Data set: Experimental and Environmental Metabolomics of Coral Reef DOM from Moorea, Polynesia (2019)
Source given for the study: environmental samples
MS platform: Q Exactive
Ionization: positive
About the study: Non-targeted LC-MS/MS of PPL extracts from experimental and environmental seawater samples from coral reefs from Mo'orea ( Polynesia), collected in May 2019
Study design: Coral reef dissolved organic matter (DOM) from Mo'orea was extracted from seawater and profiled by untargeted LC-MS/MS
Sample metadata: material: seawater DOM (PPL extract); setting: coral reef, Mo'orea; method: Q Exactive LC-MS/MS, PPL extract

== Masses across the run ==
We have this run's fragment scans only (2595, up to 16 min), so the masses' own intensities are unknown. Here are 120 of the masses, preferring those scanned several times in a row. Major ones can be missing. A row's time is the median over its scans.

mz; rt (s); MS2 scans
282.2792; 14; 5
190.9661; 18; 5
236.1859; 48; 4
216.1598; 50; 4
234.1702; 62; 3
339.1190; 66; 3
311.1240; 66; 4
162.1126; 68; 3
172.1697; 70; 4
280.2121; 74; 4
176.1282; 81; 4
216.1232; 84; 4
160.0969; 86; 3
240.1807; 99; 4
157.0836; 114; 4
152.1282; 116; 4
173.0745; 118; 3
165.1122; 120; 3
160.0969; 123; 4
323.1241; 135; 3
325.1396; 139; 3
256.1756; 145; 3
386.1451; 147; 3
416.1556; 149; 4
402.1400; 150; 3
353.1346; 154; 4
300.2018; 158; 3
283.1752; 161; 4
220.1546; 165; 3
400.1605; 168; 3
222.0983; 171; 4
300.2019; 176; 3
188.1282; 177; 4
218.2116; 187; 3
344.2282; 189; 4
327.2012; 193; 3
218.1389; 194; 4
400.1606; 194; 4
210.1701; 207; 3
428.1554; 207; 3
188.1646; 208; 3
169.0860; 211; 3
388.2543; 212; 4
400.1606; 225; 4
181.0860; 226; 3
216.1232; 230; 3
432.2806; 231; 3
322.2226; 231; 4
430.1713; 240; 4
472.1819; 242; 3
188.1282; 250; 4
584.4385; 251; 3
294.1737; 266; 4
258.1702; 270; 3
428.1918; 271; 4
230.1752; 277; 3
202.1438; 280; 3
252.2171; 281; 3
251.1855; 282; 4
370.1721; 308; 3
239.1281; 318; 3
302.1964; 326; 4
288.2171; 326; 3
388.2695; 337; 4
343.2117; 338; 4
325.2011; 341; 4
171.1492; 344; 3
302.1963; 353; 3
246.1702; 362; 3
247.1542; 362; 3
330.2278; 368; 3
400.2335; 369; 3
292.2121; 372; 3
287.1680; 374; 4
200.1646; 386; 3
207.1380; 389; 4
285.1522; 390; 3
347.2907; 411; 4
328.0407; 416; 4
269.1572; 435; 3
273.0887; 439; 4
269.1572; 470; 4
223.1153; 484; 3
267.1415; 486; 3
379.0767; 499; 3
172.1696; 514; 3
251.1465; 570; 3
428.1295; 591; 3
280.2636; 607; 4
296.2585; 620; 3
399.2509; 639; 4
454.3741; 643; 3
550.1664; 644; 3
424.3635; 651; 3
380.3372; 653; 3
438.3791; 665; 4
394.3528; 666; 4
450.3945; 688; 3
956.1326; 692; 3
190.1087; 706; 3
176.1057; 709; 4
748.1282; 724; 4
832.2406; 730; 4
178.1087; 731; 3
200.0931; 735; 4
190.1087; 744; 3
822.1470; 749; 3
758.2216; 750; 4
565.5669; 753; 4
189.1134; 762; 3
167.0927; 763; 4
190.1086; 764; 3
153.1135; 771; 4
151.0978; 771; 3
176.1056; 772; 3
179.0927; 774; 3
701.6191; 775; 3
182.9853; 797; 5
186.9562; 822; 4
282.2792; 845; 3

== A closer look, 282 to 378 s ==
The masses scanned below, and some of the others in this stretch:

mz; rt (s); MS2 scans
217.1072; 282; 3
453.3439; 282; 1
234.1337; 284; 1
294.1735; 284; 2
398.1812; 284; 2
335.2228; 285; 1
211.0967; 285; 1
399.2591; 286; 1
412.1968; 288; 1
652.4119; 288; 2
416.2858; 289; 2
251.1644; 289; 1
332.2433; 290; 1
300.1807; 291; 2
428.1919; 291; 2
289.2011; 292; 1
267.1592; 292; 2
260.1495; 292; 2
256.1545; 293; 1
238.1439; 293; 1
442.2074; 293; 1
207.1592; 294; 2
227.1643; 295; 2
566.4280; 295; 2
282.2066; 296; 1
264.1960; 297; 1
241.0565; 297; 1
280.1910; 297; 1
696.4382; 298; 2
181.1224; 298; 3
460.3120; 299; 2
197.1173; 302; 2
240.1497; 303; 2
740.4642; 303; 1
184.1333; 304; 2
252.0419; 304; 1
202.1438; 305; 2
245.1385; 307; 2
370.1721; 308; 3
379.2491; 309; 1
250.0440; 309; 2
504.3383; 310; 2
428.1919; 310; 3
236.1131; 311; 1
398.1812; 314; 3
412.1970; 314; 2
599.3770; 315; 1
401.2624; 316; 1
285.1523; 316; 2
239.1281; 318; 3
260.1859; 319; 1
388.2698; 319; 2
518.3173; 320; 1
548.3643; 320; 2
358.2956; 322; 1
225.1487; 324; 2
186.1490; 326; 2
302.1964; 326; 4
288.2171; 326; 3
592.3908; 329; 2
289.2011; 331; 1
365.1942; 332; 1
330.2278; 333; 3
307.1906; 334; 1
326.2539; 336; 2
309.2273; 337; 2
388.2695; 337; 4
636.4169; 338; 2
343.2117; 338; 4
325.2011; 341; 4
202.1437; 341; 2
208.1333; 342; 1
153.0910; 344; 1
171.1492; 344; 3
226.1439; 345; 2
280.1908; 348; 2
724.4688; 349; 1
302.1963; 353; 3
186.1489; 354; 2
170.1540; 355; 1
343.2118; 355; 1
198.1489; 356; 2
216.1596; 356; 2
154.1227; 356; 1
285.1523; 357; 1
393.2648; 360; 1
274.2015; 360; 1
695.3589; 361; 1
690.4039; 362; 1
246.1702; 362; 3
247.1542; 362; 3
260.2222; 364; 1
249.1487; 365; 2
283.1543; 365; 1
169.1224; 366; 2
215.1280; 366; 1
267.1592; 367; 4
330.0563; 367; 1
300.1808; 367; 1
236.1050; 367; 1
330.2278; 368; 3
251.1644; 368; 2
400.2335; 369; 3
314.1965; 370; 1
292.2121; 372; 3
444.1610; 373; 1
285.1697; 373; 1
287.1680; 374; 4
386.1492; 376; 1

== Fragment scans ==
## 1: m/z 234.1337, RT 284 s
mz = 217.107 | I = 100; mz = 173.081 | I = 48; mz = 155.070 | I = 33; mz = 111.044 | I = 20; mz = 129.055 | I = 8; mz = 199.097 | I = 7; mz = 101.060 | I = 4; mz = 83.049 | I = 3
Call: Ion formula C10H20NO5+; adduct and structure open.
Assigned peaks: 217.107: C10H17O5+ (NH3 lost); 199.097: C10H15O4+ (H2O + NH3 lost); 173.081: C8H13O4+ (C2H7NO lost); 155.070: C8H11O3+; 129.055: C6H9O3+ (C4H11NO2 lost); 111.044: C6H7O2+

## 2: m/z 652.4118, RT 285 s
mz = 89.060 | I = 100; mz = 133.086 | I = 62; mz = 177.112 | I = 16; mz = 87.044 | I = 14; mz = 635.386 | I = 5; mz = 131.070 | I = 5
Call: C28H58O15, [M+NH4]+: HO-PEG14-OH or an isomer (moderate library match). OCCOCCOCCOCCOCCOCCOCCOCCOCCOCCOCCOCCOCCOCCO.
Assigned peaks: 635.386: C28H59O15+ (NH3 lost); 177.112: C8H17O4+; 133.086: C6H13O3+; 131.070: C6H11O3+; 89.060: C4H9O2+; 87.044: C4H7O2+

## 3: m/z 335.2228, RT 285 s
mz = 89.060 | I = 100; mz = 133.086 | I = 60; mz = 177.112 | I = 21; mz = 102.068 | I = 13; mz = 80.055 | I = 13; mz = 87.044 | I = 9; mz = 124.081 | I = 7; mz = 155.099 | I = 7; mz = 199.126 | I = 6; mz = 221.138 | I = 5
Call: C20H31O4+; most likely C20H30O4 as [M+H]+. No structure assigned.
Possible structures for C20H30O4 [M+H]+ (probability): Prostaglandin J2, CCCCCC(O)C=CC1C(=O)C=CC1CC=CCCCC(=O)O: 0.28; something else: 0.72
Assigned peaks: 87.044: C4H7O2+

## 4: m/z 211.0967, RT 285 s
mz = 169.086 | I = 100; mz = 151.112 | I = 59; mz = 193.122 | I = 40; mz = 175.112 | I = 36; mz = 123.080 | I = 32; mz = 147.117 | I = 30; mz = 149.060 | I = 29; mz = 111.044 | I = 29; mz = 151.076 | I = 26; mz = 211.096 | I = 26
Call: C11H15O4+; most likely C11H14O4 as [M+H]+. No structure assigned.
Assigned peaks: 211.096: C11H15O4+ precursor; 169.086: C9H13O3+ (C2H2O lost); 151.076: C9H11O2+ (C2H4O2 lost); 149.060: C9H9O2+ (C2H6O2 lost); 123.080: C8H11O+ (C3H4O3 lost); 111.044: C6H7O2+ (C5H8O2 lost)

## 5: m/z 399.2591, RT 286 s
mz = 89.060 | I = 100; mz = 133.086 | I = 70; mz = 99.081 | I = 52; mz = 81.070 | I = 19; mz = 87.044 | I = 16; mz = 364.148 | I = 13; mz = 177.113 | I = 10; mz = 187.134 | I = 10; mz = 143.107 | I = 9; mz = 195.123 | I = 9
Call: Ion formula C18H39O9+; adduct and structure open.
Assigned peaks: 195.123: C8H19O5+; 187.134: C10H19O3+; 177.113: C8H17O4+; 143.107: C8H15O2+; 133.086: C6H13O3+; 99.081: C6H11O+; 89.060: C4H9O2+; 87.044: C4H7O2+; 81.070: C6H9+

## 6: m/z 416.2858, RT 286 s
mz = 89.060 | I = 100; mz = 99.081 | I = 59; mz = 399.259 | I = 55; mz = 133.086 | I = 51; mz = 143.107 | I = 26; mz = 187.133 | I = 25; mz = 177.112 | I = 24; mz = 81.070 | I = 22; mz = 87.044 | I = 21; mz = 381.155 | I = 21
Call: C18H42NO9+; most likely C18H38O9 as [M+NH4]+. No structure assigned.
Assigned peaks: 399.259: C18H39O9+ (NH3 lost); 187.133: C10H19O3+; 177.112: C8H17O4+; 143.107: C8H15O2+; 133.086: C6H13O3+; 99.081: C6H11O+; 89.060: C4H9O2+; 87.044: C4H7O2+; 81.070: C6H9+

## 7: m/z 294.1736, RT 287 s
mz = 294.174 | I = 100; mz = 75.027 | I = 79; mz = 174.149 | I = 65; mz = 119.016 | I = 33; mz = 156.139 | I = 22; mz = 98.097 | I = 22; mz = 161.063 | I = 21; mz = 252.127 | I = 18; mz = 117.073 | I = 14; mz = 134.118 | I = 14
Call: Ion formula probably C13H28NO4S+.
Assigned peaks: 294.174: C13H28NO4S+ precursor; 252.127: C10H22NO4S+ (C3H6 lost); 174.149: C9H20NO2+ (C4H8O2S lost); 161.063: C7H13O2S+ (C6H15NO2 lost); 156.139: C9H18NO+ (C4H10O3S lost); 134.118: C6H16NO2+ (C7H12O2S lost); 119.016: C4H7O2S+ (C9H21NO2 lost); 117.073: C6H13S+ (C7H15NO4 lost); 98.097: C6H12N+ (C7H16O4S lost); 75.027: C3H7S+

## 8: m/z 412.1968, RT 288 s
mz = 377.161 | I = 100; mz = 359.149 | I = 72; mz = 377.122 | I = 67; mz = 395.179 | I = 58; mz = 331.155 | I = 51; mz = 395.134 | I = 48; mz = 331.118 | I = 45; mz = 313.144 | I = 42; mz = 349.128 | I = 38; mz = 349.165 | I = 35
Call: C20H30NO8+; most likely C20H26O8 as [M+NH4]+. No structure assigned.
Assigned peaks: 377.161: C20H25O7+ (H2O + NH3 lost); 359.149: C20H23O6+ (2 H2O + NH3 lost); 349.165: C19H25O6+ (CH5NO2 lost); 349.128: C18H21O7+; 331.155: C19H23O5+; 331.118: C18H19O6+; 313.144: C19H21O4+

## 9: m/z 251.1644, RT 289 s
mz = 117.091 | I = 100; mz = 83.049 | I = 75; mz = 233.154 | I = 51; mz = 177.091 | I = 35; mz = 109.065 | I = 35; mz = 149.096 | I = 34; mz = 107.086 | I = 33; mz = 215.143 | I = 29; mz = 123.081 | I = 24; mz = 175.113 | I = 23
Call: Ion formula C15H23O3+; adduct and structure open.
Assigned peaks: 233.154: C15H21O2+ (H2O lost); 215.143: C15H19O+ (2 H2O lost); 177.091: C11H13O2+ (C4H10O lost); 175.113: C12H15O+ (C3H8O2 lost); 149.096: C10H13O+ (C5H10O2 lost); 123.081: C8H11O+ (C7H12O2 lost); 117.091: C6H13O2+ (C9H10O lost); 109.065: C7H9O+ (C8H14O2 lost); 107.086: C8H11+ (C7H12O3 lost); 83.049: C5H7O+ (C10H16O2 lost)

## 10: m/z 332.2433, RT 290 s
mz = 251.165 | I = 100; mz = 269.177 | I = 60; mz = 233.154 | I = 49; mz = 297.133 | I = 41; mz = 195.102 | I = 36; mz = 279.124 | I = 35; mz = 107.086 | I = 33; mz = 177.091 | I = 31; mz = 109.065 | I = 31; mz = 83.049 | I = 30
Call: Likely the lipid CAR 10:0;O (C17H33NO5, [M+H]+). This scan alone may not settle the call.
Assigned peaks: 251.165: C15H23O3+; 233.154: C15H21O2+; 177.091: C11H13O2+; 109.065: C7H9O+; 107.086: C8H11+; 83.049: C5H7O+

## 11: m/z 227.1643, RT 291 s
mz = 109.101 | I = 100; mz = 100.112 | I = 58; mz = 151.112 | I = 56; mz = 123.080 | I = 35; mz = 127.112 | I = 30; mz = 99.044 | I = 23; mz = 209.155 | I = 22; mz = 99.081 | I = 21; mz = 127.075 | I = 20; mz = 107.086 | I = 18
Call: C13H23O3+; most likely C13H22O3 as [M+H]+. No structure assigned.
Possible structures for C13H22O3 [M+H]+ (probability): 6,6-dimethyl-2,5,10-undecanetrione, CC(=O)CCCC(C)(C)C(=O)CCC(C)=O: 0.19; something else: 0.81
Assigned peaks: 209.155: C13H21O2+ (H2O lost); 151.112: C10H15O+ (C3H8O2 lost); 127.112: C8H15O+ (C5H8O2 lost); 127.075: C7H11O2+ (C6H12O lost); 123.080: C8H11O+ (C5H12O2 lost); 109.101: C8H13+ (C5H10O3 lost); 107.086: C8H11+ (C5H12O3 lost); 99.081: C6H11O+ (C7H12O2 lost); 99.044: C5H7O2+ (C8H16O lost)

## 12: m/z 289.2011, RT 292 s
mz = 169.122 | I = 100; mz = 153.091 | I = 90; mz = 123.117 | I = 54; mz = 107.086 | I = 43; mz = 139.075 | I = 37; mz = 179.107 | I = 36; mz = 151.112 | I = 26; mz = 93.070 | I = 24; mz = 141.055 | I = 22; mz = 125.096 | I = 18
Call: C15H29O5+; most likely C15H28O5 as [M+H]+. No structure assigned.
Assigned peaks: 169.122: C10H17O2+ (C5H12O3 lost); 153.091: C9H13O2+; 151.112: C10H15O+; 141.055: C7H9O3+; 139.075: C8H11O2+; 125.096: C8H13O+ (C7H16O4 lost); 123.117: C9H15+ (C6H14O5 lost); 107.086: C8H11+; 93.070: C7H9+

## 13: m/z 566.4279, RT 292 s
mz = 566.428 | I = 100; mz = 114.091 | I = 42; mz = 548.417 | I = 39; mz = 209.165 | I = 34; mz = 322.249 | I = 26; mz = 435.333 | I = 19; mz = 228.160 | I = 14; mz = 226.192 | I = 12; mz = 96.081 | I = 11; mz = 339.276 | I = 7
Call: Tentatively O=C1CCCCCNC(=O)CCCCCNC(=O)CCCCCNC(=O)CCCCCNC(=O)CCCCCN1 (C30H55N5O5, [M+H]+).
Possible structures for C30H55N5O5 [M+H]+ (probability): O=C1CCCCCNC(=O)CCCCCNC(=O)CCCCCNC(=O)CCCCCNC(=O)CCCCCN1: 0.58; something else: 0.42
Assigned peaks: 566.428: C30H56N5O5+ precursor; 548.417: C30H54N5O4+ (H2O lost); 435.333: C24H43N4O3+ (C6H13NO2 lost); 339.276: C18H35N4O2+; 322.249: C18H32N3O2+; 228.160: C12H22NO3+; 226.192: C12H24N3O+; 209.165: C12H21N2O+; 114.091: C6H12NO+; 96.081: C6H10N+

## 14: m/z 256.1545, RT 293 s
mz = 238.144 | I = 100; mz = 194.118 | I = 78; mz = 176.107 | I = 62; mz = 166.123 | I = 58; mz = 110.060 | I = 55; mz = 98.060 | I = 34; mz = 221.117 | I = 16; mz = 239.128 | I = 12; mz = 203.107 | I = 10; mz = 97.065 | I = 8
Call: Ion formula C13H22NO4+; adduct and structure open.
Assigned peaks: 239.128: C13H19O4+ (NH3 lost); 238.144: C13H20NO3+ (H2O lost); 221.117: C13H17O3+ (H2O + NH3 lost); 203.107: C13H15O2+ (2 H2O + NH3 lost); 194.118: C11H16NO2+ (C2H6O2 lost); 176.107: C11H14NO+; 166.123: C10H16NO+ (C3H6O3 lost); 110.060: C6H8NO+ (C7H14O3 lost); 98.060: C5H8NO+ (C8H14O3 lost); 97.065: C6H9O+ (C7H13NO3 lost)

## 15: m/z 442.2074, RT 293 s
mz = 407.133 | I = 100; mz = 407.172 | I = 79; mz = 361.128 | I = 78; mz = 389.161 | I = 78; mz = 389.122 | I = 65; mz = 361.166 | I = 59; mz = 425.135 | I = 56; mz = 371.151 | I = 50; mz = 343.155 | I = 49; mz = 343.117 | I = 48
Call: C21H32NO9+; most likely C21H28O9 as [M+NH4]+. No structure assigned.
Assigned peaks: 389.161: C21H25O7+ (2 H2O + NH3 lost); 361.166: C20H25O6+; 361.128: C19H21O7+; 343.155: C20H23O5+; 343.117: C19H19O6+

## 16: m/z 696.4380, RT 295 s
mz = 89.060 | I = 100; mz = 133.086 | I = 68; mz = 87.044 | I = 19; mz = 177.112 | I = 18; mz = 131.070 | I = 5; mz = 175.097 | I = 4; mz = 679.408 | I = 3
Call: [M+NH4]+ of C30H62O16, probably HO-PEG15-OH, OCCOCCOCCOCCOCCOCCOCCOCCOCCOCCOCCOCCOCCOCCOCCO. Likely class: Organooxygen compounds.
Possible structures for C30H62O16 [M+NH4]+ (probability): HO-PEG15-OH, OCCOCCOCCOCCOCCOCCOCCOCCOCCOCCOCCOCCOCCOCCOCCO: 0.89; something else: 0.11
Assigned peaks: 177.112: C8H17O4+ (piece *CCOCCOCCOCCO); 133.086: C6H13O3+ (piece *CCOCCOCCO); 131.070: C6H11O3+; 89.060: C4H9O2+ (piece *CCOCCO); 87.044: C4H7O2+

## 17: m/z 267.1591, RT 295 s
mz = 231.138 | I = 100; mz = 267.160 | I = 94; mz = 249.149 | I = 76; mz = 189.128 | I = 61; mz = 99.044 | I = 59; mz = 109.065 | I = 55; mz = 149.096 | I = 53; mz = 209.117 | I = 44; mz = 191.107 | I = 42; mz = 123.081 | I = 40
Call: Ion formula C15H23O4+; adduct and structure open.
Assigned peaks: 267.160: C15H23O4+ precursor; 249.149: C15H21O3+ (H2O lost); 231.138: C15H19O2+ (2 H2O lost); 209.117: C12H17O3+ (C3H6O lost); 191.107: C12H15O2+ (C3H8O2 lost); 189.128: C13H17O+ (C2H6O3 lost); 149.096: C10H13O+ (C5H10O3 lost); 123.081: C8H11O+ (C7H12O3 lost); 109.065: C7H9O+ (C8H14O3 lost); 99.044: C5H7O2+ (C10H16O2 lost)

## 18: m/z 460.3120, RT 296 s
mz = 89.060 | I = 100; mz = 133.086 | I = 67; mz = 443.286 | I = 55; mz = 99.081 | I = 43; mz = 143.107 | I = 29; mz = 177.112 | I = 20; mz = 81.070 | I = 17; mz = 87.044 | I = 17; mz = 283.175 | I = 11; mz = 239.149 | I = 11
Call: C20H46NO10+; most likely C20H42O10 as [M+NH4]+. No structure assigned. Likely class: Organooxygen compounds.
Assigned peaks: 443.286: C20H43O10+ (NH3 lost); 283.175: C12H27O7+ (C8H19NO3 lost); 239.149: C10H23O6+; 177.112: C8H17O4+; 143.107: C8H15O2+; 133.086: C6H13O3+; 99.081: C6H11O+; 89.060: C4H9O2+; 87.044: C4H7O2+; 81.070: C6H9+

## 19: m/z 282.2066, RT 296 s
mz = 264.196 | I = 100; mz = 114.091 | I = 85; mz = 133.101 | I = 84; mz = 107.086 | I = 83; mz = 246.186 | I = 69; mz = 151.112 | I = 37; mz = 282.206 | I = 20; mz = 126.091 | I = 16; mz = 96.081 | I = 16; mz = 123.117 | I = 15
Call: Ion formula C16H28NO3+; adduct and structure open.
Assigned peaks: 282.206: C16H28NO3+ precursor; 264.196: C16H26NO2+ (H2O lost); 246.186: C16H24NO+ (2 H2O lost); 151.112: C10H15O+ (C6H13NO2 lost); 133.101: C10H13+ (C6H15NO3 lost); 126.091: C7H12NO+ (C9H16O2 lost); 123.117: C9H15+ (C7H13NO3 lost); 114.091: C6H12NO+ (C10H16O2 lost); 107.086: C8H11+ (C8H17NO3 lost); 96.081: C6H10N+ (C10H18O3 lost)

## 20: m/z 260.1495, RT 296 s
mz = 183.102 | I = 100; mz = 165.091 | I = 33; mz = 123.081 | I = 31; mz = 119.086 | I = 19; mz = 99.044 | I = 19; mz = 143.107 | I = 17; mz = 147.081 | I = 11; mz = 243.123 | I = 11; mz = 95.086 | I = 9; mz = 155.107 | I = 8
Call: Ion formula C12H22NO5+; adduct and structure open.
Assigned peaks: 243.123: C12H19O5+ (NH3 lost); 183.102: C10H15O3+ (C2H7NO2 lost); 165.091: C10H13O2+; 155.107: C9H15O2+ (C3H7NO3 lost); 147.081: C10H11O+; 143.107: C8H15O2+ (C4H7NO3 lost); 123.081: C8H11O+ (C4H11NO4 lost); 119.086: C9H11+; 99.044: C5H7O2+ (C7H15NO3 lost); 95.086: C7H11+ (C5H11NO5 lost)

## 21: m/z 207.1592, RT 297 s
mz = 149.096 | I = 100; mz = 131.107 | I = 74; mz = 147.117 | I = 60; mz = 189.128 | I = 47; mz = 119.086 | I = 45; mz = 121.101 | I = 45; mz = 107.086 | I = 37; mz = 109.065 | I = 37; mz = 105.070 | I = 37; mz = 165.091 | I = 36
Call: C10H23O4+; most likely C10H22O4 as [M+H]+. No structure assigned.

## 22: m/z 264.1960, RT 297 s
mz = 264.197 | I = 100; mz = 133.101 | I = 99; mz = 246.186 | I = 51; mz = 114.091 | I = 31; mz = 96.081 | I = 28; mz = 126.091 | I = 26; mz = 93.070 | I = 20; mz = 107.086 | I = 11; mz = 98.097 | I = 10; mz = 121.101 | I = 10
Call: Ion formula C16H26NO2+; adduct and structure open.
Assigned peaks: 264.197: C16H26NO2+ precursor; 246.186: C16H24NO+ (H2O lost); 133.101: C10H13+ (C6H13NO2 lost); 126.091: C7H12NO+ (C9H14O lost); 114.091: C6H12NO+ (C10H14O lost); 107.086: C8H11+ (C8H15NO2 lost); 98.097: C6H12N+ (C10H14O2 lost); 96.081: C6H10N+ (C10H16O2 lost); 93.070: C7H9+ (C9H17NO2 lost)

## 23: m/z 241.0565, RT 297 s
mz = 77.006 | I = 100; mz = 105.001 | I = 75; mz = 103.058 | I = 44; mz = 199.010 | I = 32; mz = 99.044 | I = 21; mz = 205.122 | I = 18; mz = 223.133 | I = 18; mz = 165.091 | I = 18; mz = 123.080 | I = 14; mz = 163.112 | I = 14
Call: Losses from the precursor: C3H6 to 199.010. Tentative formulas, best first: C8H17O4S2+ 0.25.

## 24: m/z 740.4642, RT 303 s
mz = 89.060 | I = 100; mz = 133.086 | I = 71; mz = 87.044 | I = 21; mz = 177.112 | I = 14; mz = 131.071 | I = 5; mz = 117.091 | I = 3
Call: [M+NH4]+ of C32H66O17, probably HO-PEG16-OH, OCCOCCOCCOCCOCCOCCOCCOCCOCCOCCOCCOCCOCCOCCOCCOCCO. Likely class: Organooxygen compounds.
Possible structures for C32H66O17 [M+NH4]+ (probability): HO-PEG16-OH, OCCOCCOCCOCCOCCOCCOCCOCCOCCOCCOCCOCCOCCOCCOCCOCCO: 0.84; something else: 0.16
Assigned peaks: 177.112: C8H17O4+ (piece *CCOCCOCCOCCO); 133.086: C6H13O3+ (piece *CCOCCOCCO); 131.071: C6H11O3+; 89.060: C4H9O2+ (piece *CCOCCO); 87.044: C4H7O2+

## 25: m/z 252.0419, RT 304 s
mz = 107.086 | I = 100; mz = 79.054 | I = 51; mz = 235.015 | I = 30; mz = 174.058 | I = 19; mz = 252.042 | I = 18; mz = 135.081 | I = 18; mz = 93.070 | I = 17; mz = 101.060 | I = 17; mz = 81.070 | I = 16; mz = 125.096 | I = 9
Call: Losses from the precursor: NH3 to 235.015. Fragments with one fitting formula: 135.081 C9H11O+, 93.070 C7H9+, 81.070 C6H9+, 79.054 C6H7+.

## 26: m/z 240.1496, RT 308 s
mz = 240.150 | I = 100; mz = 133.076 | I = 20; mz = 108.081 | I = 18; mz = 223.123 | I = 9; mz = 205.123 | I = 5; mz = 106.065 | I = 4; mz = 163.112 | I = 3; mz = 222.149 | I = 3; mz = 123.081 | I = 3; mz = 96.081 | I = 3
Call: [M+H]+ of C15H17N3: Ditolylguanidine, Cc1ccccc1N=C(N)Nc1ccccc1C. Likely class: Benzene and substituted derivatives.
Possible structures for C15H17N3 [M+H]+ (probability): Ditolylguanidine, Cc1ccccc1N=C(N)Nc1ccccc1C: 0.91; something else: 0.09
Assigned peaks: 240.150: C15H18N3+ precursor; 223.123: C15H15N2+ (NH3 lost); 133.076: C8H9N2+ (piece *C(N)=Nc1ccccc1C); 108.081: C7H10N+ (piece *Nc1ccccc1C); 106.065: C7H8N+ (piece *Nc1ccccc1C); 96.081: C6H10N+ (C9H8N2 lost)

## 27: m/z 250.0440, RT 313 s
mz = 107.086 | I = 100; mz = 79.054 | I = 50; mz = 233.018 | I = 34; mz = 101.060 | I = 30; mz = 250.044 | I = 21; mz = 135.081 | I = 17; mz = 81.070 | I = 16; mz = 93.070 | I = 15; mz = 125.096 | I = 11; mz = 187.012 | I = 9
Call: C9H17BrNO2+; most likely C9H13BrO2 as [M+NH4]+. No structure assigned.
Assigned peaks: 250.044: C9H17BrNO2+ precursor; 233.018: C9H14BrO2+ (NH3 lost); 187.012: C8H12Br+ (CH5NO2 lost); 135.081: C9H11O+; 125.096: C8H13O+ (CH4BrNO lost); 107.086: C8H11+; 101.060: C5H9O2+ (C4H8BrN lost); 93.070: C7H9+; 81.070: C6H9+ (C3H8BrNO2 lost); 79.054: C6H7+

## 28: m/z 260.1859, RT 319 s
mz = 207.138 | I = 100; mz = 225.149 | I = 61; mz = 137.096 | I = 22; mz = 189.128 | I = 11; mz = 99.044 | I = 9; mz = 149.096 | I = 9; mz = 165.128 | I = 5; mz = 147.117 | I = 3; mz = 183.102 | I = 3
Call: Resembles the [M+NH4]+ spectrum of a known compound (CC(C)(O)C1CC=C(CCO)C(O)C1, m/z 218.1751); the precursor differs by +C2H2O. Ion C13H26NO4+, neutral C13H22O4. The link is tentative.
Assigned peaks: 225.149: C13H21O3+ (H2O + NH3 lost); 207.138: C13H19O2+ (2 H2O + NH3 lost); 189.128: C13H17O+; 165.128: C11H17O+; 149.096: C10H13O+; 147.117: C11H15+; 137.096: C9H13O+

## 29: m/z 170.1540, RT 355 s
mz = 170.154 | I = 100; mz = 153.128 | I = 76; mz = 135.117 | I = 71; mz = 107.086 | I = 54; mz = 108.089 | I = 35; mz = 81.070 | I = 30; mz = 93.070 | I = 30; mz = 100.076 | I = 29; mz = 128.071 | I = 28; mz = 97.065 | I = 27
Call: C10H20NO+; most likely C10H19NO as [M+H]+. No structure assigned.
Assigned peaks: 170.154: C10H20NO+ precursor; 153.128: C10H17O+ (NH3 lost); 135.117: C10H15+ (H2O + NH3 lost); 107.086: C8H11+; 100.076: C5H10NO+ (C5H10 lost); 97.065: C6H9O+ (C4H11N lost); 93.070: C7H9+; 81.070: C6H9+ (C4H11NO lost)

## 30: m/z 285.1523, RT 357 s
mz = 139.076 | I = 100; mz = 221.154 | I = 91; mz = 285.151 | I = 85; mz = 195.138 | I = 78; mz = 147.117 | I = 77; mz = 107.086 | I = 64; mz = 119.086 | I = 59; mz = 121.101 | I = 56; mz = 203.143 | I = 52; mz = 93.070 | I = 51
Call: Ion formula probably C15H25O3S+.
Assigned peaks: 285.151: C15H25O3S+ precursor; 221.154: C14H21O2+ (CH4OS lost); 203.143: C14H19O+; 195.138: C12H19O2+ (C3H6OS lost); 147.117: C11H15+ (C4H10O3S lost); 139.076: C8H11O2+ (C7H14OS lost); 119.086: C9H11+ (C6H14O3S lost); 107.086: C8H11+ (C7H14O3S lost); 93.070: C7H9+ (C8H16O3S lost)

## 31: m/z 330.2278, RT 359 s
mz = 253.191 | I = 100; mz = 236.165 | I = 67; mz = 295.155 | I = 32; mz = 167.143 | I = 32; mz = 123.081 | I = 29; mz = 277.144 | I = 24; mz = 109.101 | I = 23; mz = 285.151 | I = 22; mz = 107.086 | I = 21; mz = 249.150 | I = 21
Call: Ion formula C17H32NO5+; adduct and structure open. This scan alone may not settle the call.
Assigned peaks: 236.165: C14H22NO2+; 167.143: C11H19O+ (C6H13NO4 lost); 123.081: C8H11O+; 109.101: C8H13+; 107.086: C8H11+

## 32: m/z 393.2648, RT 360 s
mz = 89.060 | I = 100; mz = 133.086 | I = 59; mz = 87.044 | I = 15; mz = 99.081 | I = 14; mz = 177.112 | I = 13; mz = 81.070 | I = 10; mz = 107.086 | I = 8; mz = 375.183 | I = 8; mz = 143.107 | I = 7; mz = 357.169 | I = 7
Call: Fragments with one fitting formula: 143.107 C8H15O2+, 133.086 C6H13O3+, 107.086 C8H11+, 99.081 C6H11O+, 89.060 C4H9O2+, 87.044 C4H7O2+, 81.070 C6H9+.

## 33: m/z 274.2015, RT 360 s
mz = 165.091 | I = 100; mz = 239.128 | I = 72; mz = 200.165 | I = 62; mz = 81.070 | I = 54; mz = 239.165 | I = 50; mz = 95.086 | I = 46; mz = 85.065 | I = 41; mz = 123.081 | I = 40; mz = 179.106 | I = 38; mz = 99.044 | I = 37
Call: Ion formula C14H28NO4+; adduct and structure open.
Assigned peaks: 239.165: C14H23O3+ (H2O + NH3 lost); 200.165: C11H22NO2+ (C3H6O2 lost); 179.106: C11H15O2+; 123.081: C8H11O+; 99.044: C5H7O2+ (C9H21NO2 lost); 95.086: C7H11+ (C7H17NO4 lost); 85.065: C5H9O+ (C9H19NO3 lost); 81.070: C6H9+ (C8H19NO4 lost)

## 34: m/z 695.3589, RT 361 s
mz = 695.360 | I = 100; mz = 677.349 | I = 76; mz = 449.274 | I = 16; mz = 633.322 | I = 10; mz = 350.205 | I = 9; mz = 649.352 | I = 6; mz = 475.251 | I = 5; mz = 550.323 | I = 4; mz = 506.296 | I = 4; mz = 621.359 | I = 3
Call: Formula only (level 4): C41H47FN4O5, [M+H]+.
Assigned peaks: 695.360: C41H48FN4O5+ precursor; 677.349: C41H46FN4O4+ (H2O lost); 633.322: C39H43N3O5+•; 621.359: C39H46FN4O2+ (C2H2O3 lost); 506.296: C34H37FN3+ (C7H11NO5 lost); 449.274: C29H36FNO2+•; 350.205: C24H27FO+•

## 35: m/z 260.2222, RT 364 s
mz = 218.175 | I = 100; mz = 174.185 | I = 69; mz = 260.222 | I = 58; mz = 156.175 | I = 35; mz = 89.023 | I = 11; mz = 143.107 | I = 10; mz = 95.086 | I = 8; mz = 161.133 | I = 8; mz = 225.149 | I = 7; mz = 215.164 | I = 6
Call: C14H30NO3+; most likely C14H29NO3 as [M+H]+. No structure assigned.
Assigned peaks: 260.222: C14H30NO3+ precursor; 218.175: C11H24NO3+ (C3H6 lost); 215.164: C12H23O3+ (C2H7N lost); 174.185: C10H24NO+ (C4H6O2 lost); 161.133: C12H17+; 156.175: C10H22N+ (C4H8O3 lost); 143.107: C8H15O2+ (C6H15NO lost); 95.086: C7H11+; 89.023: C3H5O3+ (C11H25N lost)

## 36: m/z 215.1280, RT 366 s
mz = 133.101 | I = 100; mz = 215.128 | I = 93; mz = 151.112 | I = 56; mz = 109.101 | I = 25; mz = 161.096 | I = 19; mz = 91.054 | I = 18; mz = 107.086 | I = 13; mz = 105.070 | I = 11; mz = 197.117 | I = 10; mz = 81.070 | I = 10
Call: Tentatively the lipid FA 11:2;O2 (C11H18O4, [M+H]+).
Assigned peaks: 215.128: C11H19O4+ precursor; 197.117: C11H17O3+ (H2O lost); 161.096: C11H13O+ (3 H2O lost); 151.112: C10H15O+ (CH2O2 + H2O lost); 133.101: C10H13+; 109.101: C8H13+ (C3H6O4 lost); 107.086: C8H11+ (C3H8O4 lost); 105.070: C8H9+; 91.054: C7H7+; 81.070: C6H9+ (C5H10O4 lost)

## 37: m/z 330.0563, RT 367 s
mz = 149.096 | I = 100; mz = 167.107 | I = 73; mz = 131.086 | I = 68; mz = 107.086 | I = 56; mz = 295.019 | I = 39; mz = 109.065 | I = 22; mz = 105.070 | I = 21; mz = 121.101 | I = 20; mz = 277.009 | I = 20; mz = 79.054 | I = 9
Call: Losses from the precursor: H2O + NH3 to 295.019. Fragments with one fitting formula: 109.065 C7H9O+, 107.086 C8H11+, 105.070 C8H9+, 79.054 C6H7+. Tentative formulas, best first: C14H17ClNO4S+ 0.38.

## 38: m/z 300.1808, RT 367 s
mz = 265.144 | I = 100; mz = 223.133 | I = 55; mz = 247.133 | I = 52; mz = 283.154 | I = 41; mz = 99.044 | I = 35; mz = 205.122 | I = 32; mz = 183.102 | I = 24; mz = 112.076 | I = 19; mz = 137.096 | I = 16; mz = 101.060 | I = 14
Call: Ion formula C15H26NO5+; adduct and structure open.
Assigned peaks: 283.154: C15H23O5+ (NH3 lost); 265.144: C15H21O4+ (H2O + NH3 lost); 247.133: C15H19O3+ (2 H2O + NH3 lost); 223.133: C13H19O3+ (C2H7NO2 lost); 205.122: C13H17O2+; 183.102: C10H15O3+ (C5H11NO2 lost); 137.096: C9H13O+ (C6H13NO4 lost); 101.060: C5H9O2+ (C10H17NO3 lost); 99.044: C5H7O2+

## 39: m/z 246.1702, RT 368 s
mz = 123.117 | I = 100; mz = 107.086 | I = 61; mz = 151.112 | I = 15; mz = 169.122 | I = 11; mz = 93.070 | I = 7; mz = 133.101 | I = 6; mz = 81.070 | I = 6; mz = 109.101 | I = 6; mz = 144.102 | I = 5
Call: Ion formula C12H24NO4+; adduct and structure open.
Assigned peaks: 169.122: C10H17O2+ (C2H7NO2 lost); 151.112: C10H15O+; 133.101: C10H13+; 123.117: C9H15+ (C3H9NO4 lost); 109.101: C8H13+ (C4H11NO4 lost); 107.086: C8H11+; 93.070: C7H9+; 81.070: C6H9+ (C6H15NO4 lost)

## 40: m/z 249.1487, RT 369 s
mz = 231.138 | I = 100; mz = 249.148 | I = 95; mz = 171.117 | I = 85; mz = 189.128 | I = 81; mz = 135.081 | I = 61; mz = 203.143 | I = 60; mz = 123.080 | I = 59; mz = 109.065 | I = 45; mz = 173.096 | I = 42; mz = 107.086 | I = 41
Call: Ion formula C15H21O3+; adduct and structure open. Likely class: Prenol lipids. May be an in-source fragment.
Assigned peaks: 249.148: C15H21O3+ precursor; 231.138: C15H19O2+ (H2O lost); 203.143: C14H19O+ (CH2O2 lost); 189.128: C13H17O+ (C2H4O2 lost); 173.096: C12H13O+ (C3H8O2 lost); 171.117: C13H15+ (C2H6O3 lost); 135.081: C9H11O+ (C6H10O2 lost); 123.080: C8H11O+ (C7H10O2 lost); 109.065: C7H9O+ (C8H12O2 lost); 107.086: C8H11+ (C7H10O3 lost)

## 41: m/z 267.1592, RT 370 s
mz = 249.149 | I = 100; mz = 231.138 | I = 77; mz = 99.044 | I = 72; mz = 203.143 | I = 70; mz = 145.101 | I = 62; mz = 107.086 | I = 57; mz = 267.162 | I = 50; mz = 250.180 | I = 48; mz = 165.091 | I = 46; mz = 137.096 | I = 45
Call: Ion formula C15H23O4+; adduct and structure open. Likely class: Prenol lipids. May be an in-source fragment.
Assigned peaks: 267.162: C15H23O4+ precursor; 249.149: C15H21O3+ (H2O lost); 231.138: C15H19O2+ (2 H2O lost); 203.143: C14H19O+ (CH2O2 + H2O lost); 165.091: C10H13O2+ (C5H10O2 lost); 145.101: C11H13+ (C4H10O4 lost); 137.096: C9H13O+ (C6H10O3 lost); 107.086: C8H11+ (C7H12O4 lost); 99.044: C5H7O2+ (C10H16O2 lost)

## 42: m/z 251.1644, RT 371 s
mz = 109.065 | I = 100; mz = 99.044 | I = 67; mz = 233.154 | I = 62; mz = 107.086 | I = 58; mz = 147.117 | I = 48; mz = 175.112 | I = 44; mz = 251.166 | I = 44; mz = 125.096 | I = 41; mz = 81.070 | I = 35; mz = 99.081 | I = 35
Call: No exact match. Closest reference: 5-hydroxyculmorin, CC1(C)C(O)CCC2(C)C3C(O)CC2(C)C(O)C31 ([M+H-H2O]+ 237.1849), shifted by +13.9793 (+O -H2). Ion formula C15H23O3+. The scaffold is a hypothesis.
Assigned peaks: 251.166: C15H23O3+ precursor; 233.154: C15H21O2+ (H2O lost); 175.112: C12H15O+ (C3H8O2 lost); 147.117: C11H15+ (C4H8O3 lost); 125.096: C8H13O+ (C7H10O2 lost); 109.065: C7H9O+ (C8H14O2 lost); 107.086: C8H11+ (C7H12O3 lost); 99.081: C6H11O+ (C9H12O2 lost); 99.044: C5H7O2+ (C10H16O lost); 81.070: C6H9+ (C9H14O3 lost)

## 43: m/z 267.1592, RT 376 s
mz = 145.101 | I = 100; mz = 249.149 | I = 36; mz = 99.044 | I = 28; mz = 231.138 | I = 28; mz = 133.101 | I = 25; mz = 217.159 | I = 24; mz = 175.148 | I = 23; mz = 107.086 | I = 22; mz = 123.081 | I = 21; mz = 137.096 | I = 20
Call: Ion formula C15H23O4+; adduct and structure open. May be an in-source fragment.
Assigned peaks: 249.149: C15H21O3+ (H2O lost); 231.138: C15H19O2+ (2 H2O lost); 175.148: C13H19+ (C2H4O4 lost); 145.101: C11H13+ (C4H10O4 lost); 137.096: C9H13O+ (C6H10O3 lost); 133.101: C10H13+ (C5H10O4 lost); 123.081: C8H11O+ (C7H12O3 lost); 107.086: C8H11+ (C7H12O4 lost); 99.044: C5H7O2+ (C10H16O2 lost)

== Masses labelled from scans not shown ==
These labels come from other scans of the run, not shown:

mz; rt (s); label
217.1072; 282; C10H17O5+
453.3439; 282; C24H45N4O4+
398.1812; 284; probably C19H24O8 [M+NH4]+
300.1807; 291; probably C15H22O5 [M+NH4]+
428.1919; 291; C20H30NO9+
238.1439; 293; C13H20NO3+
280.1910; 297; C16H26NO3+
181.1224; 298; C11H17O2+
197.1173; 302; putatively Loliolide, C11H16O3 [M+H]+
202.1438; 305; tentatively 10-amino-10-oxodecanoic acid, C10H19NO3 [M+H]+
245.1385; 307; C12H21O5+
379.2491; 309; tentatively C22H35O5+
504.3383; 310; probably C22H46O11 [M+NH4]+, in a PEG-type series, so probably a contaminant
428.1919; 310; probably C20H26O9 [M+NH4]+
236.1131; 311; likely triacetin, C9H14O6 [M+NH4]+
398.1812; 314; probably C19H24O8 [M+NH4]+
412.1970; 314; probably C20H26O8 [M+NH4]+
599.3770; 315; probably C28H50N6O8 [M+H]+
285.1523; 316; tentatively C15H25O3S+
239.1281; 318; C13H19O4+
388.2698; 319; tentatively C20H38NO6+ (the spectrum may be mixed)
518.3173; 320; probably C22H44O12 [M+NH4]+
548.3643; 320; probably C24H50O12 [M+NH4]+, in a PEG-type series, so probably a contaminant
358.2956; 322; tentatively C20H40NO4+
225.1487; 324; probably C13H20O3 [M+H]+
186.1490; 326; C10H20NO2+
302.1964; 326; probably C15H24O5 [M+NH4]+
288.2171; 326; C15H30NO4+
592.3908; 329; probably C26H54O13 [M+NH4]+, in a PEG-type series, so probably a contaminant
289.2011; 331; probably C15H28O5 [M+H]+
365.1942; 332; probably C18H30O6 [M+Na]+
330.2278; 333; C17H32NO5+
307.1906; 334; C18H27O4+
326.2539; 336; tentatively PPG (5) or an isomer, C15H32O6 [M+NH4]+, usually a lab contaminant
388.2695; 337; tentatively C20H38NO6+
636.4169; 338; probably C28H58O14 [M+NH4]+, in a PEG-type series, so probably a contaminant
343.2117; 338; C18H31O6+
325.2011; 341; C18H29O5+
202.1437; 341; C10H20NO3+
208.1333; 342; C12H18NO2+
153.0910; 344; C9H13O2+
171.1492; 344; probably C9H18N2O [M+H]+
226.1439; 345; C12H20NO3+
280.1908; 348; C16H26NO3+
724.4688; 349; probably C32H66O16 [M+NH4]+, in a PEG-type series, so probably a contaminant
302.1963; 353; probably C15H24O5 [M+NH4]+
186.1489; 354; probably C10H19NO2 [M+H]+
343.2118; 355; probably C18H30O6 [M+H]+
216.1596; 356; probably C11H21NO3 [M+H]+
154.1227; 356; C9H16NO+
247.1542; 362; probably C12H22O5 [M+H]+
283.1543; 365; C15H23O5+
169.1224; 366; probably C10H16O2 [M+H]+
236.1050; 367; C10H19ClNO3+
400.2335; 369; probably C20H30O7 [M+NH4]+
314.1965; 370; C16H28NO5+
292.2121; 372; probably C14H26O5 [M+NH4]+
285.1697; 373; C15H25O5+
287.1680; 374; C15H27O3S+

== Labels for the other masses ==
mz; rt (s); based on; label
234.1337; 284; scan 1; C10H20NO5+
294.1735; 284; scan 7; tentatively C13H28NO4S+
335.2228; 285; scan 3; probably C20H30O4 [M+H]+
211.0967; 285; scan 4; probably C11H14O4 [M+H]+
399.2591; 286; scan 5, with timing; probably [M+H]+ of the molecule that gives 416.2858 (C18H38O9), in a PEG-type series, so probably a contaminant
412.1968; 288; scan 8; probably C20H26O8 [M+NH4]+
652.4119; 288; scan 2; tentatively HO-PEG14-OH or an isomer, C28H58O15 [M+NH4]+, usually a lab contaminant
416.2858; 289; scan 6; probably C18H38O9 [M+NH4]+, in a PEG-type series, so probably a contaminant
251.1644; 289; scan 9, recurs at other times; C15H23O3+ (perhaps background, or a peak's tail)
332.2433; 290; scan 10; likely CAR 10:0;O, C17H33NO5 [M+H]+
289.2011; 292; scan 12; probably C15H28O5 [M+H]+
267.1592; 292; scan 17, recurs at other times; C15H23O4+ (perhaps background, or a peak's tail)
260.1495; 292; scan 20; C12H22NO5+
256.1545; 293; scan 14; C13H22NO4+
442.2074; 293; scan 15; probably C21H28O9 [M+NH4]+
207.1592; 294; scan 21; probably C10H22O4 [M+H]+
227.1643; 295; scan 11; probably C13H22O3 [M+H]+
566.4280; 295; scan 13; tentatively O=C1CCCCCNC(=O)CCCCCNC(=O)CCCCCNC(=O)CCCCCNC(=O)CCCCCN1, C30H55N5O5 [M+H]+, usually a lab contaminant
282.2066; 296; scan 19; C16H28NO3+
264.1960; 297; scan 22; C16H26NO2+
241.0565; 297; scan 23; unknown
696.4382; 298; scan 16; likely HO-PEG15-OH, C30H62O16 [M+NH4]+, usually a lab contaminant
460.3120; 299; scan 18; probably C20H42O10 [M+NH4]+, in a PEG-type series, so probably a contaminant
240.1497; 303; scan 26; Ditolylguanidine, C15H17N3 [M+H]+, usually a lab contaminant
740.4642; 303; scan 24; likely HO-PEG16-OH, C32H66O17 [M+NH4]+, usually a lab contaminant
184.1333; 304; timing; probably [M+H-H2O]+ of the molecule that gives 202.1438 (tentatively 10-amino-10-oxodecanoic acid)
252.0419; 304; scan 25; unknown
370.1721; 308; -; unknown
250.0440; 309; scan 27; probably C9H13BrO2 [M+NH4]+
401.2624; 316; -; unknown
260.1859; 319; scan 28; probably C13H22O4 [M+NH4]+
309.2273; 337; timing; probably [M+H]+ of the molecule that gives 326.2539 (tentatively PPG (5) or an isomer), usually a lab contaminant
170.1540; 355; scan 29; probably C10H19NO [M+H]+
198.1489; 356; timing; probably [M+H-H2O]+ of the molecule that gives 216.1596 (C11H21NO3)
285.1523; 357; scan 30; tentatively C15H25O3S+
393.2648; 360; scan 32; unknown
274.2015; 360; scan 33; C14H28NO4+
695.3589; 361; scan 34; probably C41H47FN4O5 [M+H]+
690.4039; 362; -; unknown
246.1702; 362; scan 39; C12H24NO4+
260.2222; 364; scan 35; probably C14H29NO3 [M+H]+
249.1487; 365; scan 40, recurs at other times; C15H21O3+ (perhaps background, or a peak's tail)
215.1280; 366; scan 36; tentatively FA 11:2;O2, C11H18O4 [M+H]+
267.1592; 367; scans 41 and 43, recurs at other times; C15H23O4+ (perhaps background, or a peak's tail)
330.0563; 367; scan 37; unknown
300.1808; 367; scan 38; C15H26NO5+
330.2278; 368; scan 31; probably C17H32NO5+
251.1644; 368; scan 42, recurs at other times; C15H23O3+ (perhaps background, or a peak's tail)
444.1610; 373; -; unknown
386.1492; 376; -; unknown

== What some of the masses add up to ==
- At 289 s, 2 masses probably come from one molecule, C18H38O9, in a PEG-type series, so probably a contaminant: 416.2858 [M+NH4]+ and 399.2591 [M+H]+.
- At 305 s, 2 masses probably come from one molecule, tentatively 10-amino-10-oxodecanoic acid (C10H19NO3): 202.1438 [M+H]+ and 184.1333 [M+H-H2O]+.
- At 336 s, 2 masses probably come from one molecule, tentatively PPG (5) or an isomer (C15H32O6), usually a lab contaminant: 326.2539 [M+NH4]+ and 309.2273 [M+H]+.
- At 356 s, 2 masses probably come from one molecule, C11H21NO3: 216.1596 [M+H]+ and 198.1489 [M+H-H2O]+.